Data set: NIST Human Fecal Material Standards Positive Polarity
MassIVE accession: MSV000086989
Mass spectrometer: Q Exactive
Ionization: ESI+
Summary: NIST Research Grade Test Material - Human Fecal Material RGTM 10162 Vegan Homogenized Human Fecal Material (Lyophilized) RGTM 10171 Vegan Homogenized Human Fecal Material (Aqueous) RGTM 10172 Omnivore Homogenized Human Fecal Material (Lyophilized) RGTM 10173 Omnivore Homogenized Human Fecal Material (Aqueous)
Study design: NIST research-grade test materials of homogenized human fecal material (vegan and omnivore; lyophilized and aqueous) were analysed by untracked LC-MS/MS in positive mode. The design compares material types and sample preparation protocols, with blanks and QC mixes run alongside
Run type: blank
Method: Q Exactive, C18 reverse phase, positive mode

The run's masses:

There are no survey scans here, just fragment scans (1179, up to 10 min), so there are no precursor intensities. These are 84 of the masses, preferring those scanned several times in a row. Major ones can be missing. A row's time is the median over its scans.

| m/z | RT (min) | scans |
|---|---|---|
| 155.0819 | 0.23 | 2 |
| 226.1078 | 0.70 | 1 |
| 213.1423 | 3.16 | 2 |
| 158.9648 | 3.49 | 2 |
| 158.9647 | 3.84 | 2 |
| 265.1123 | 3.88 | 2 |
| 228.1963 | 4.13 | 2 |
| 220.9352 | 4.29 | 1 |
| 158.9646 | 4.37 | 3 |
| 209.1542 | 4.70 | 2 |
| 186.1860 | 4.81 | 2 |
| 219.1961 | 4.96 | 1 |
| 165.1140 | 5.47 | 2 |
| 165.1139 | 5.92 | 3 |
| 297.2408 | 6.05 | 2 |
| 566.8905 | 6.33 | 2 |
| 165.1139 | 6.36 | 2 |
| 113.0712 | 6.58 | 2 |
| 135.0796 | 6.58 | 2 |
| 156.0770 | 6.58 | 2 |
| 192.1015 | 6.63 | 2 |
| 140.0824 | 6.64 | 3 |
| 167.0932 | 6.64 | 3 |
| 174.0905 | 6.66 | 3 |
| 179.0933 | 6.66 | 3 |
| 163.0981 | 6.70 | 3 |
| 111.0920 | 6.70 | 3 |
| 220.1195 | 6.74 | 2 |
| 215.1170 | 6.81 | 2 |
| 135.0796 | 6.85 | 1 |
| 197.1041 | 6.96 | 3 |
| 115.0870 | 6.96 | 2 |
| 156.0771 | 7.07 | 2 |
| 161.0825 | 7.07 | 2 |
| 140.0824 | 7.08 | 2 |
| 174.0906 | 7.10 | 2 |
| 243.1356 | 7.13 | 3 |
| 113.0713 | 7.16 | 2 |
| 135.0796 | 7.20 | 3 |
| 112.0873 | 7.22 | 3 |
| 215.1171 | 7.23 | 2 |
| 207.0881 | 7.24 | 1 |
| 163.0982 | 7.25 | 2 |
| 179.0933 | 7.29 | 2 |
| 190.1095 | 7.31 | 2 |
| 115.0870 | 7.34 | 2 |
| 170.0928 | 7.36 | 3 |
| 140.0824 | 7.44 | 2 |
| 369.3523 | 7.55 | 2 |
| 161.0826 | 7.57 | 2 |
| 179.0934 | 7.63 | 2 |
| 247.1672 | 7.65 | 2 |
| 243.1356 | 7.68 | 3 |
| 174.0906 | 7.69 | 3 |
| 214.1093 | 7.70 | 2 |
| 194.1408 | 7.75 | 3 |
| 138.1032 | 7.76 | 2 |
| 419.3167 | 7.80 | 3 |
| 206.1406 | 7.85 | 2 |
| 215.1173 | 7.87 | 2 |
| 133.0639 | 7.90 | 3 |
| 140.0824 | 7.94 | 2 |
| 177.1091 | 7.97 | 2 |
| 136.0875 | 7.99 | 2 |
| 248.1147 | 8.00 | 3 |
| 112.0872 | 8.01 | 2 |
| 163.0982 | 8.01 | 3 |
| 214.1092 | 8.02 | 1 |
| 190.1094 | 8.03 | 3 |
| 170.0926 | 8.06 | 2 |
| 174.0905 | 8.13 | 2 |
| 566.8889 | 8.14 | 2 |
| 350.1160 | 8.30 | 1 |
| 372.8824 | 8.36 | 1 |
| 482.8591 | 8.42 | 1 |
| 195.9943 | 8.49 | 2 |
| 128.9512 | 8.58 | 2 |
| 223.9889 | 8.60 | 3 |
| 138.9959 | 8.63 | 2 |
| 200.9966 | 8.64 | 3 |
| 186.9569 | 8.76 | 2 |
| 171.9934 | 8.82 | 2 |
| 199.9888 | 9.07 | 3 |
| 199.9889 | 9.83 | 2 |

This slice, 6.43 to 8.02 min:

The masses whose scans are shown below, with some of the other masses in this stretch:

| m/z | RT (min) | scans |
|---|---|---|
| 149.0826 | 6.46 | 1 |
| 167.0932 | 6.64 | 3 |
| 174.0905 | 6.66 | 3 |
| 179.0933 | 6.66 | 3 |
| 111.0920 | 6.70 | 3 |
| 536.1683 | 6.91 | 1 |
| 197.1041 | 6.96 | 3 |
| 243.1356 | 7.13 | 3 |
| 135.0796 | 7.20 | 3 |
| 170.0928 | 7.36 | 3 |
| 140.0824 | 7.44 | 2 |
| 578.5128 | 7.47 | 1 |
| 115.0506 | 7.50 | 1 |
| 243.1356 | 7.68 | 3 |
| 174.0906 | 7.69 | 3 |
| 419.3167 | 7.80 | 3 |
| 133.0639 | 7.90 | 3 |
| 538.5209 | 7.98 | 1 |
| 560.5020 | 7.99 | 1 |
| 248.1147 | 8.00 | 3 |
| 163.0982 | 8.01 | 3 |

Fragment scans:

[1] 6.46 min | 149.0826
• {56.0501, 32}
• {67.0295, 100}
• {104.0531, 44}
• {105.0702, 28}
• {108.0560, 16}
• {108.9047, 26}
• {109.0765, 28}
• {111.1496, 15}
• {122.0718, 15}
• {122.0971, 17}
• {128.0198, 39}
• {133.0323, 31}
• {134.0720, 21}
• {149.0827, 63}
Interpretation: Ion C7H9N4+, likely [M+H]+ of C7H8N4; structure open.

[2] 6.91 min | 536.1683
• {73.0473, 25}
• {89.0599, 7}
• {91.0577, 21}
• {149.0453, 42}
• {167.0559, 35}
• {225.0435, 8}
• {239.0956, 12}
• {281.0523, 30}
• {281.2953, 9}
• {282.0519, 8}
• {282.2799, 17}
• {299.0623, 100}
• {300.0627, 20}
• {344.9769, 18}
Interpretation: Small ions: 149.0453 C5H9O5+, 89.0599 C4H9O2+.

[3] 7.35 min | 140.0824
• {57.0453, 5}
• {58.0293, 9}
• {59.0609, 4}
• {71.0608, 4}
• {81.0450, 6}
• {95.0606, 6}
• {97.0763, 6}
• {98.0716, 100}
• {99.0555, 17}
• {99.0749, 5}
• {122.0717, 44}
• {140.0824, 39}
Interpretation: Ion C6H10N3O+, likely [M+H]+ of C6H9N3O; structure open. Confidence 0.84.
Annotated peaks:
  140.0824: precursor
  122.0717: C6H8N3+ loss of H2O
  99.0555: C4H7N2O+ loss of C2H3N
  98.0716: C4H8N3+ loss of C2H2O
  97.0763: C5H9N2+ loss of HNCO
  95.0606: C5H7N2+ loss of CH3NO
  81.0450: C4H5N2+ loss of C2H5NO
  71.0608: C3H7N2+ loss of C3H3NO
  59.0609: C2H7N2+ loss of C4H3NO
  58.0293: C2H4NO+ loss of C4H6N2
  57.0453: C2H5N2+ loss of C4H5NO

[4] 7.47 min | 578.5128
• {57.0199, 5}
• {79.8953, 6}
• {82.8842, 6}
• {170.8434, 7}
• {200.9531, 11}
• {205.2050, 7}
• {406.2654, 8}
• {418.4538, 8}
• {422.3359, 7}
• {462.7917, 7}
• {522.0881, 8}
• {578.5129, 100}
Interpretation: Tentative composition C34H69NNaO4+. Another ion of the same compound would help confirm this.

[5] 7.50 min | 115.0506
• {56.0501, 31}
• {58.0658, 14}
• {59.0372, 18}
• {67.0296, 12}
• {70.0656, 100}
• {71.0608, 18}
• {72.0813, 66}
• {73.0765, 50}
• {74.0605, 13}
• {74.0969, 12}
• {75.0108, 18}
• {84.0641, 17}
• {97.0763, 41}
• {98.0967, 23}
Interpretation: Tentative composition C4H7N2O2+. This spectrum alone may not be enough to confirm it. Much of the strong signal is not assigned to this ion.

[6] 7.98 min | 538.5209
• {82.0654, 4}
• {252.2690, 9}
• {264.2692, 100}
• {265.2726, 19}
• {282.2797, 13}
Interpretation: Level 3: Cer 18:1;O2/16:0 | C34H67NO3 | [M+H]+. Double-bond positions are not determined.
Annotated peaks:
  282.2797: C18H36NO+
  264.2692: C18H34N+
  252.2690: C17H34N+
  82.0654: C5H8N+

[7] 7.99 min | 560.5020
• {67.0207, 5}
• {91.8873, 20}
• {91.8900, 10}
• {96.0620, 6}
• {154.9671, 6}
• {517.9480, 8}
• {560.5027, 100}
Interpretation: Appears at about the same time as scan 6, and together they fit one molecule, C34H67NO3, as [M+H]+ there and [M+Na]+ here. So this ion is probably C34H67NNaO3+.

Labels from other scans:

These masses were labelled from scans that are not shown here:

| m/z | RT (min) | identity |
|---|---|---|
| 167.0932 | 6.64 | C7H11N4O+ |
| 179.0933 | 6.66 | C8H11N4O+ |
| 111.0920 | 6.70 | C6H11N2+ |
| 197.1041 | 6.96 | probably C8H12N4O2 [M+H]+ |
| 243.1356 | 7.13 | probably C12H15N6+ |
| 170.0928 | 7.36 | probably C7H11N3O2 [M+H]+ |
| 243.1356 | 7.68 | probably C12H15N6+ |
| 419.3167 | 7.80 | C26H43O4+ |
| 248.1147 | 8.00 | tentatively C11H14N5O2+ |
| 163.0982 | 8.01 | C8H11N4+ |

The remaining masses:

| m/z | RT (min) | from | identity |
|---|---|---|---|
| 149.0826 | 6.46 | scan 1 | probably C7H8N4 [M+H]+ |
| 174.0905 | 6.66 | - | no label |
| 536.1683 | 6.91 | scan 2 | no label |
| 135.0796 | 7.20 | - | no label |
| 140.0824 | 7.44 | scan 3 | probably C6H9N3O [M+H]+ |
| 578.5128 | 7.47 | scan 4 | tentatively C34H69NNaO4+ |
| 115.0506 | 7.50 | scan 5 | tentatively C4H7N2O2+ (the spectrum may be mixed) |
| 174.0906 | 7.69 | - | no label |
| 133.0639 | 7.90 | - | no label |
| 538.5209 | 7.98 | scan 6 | Cer 18:1;O2/16:0, C34H67NO3 [M+H]+ |
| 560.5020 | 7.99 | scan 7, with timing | probably [M+Na]+ of the molecule that gives 538.5209 (Cer 18:1;O2/16:0) |

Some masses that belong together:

- At 7.98 min, 2 masses probably come from one molecule, Cer 18:1;O2/16:0 (C34H67NO3): 538.5209 [M+H]+ and 560.5020 [M+Na]+.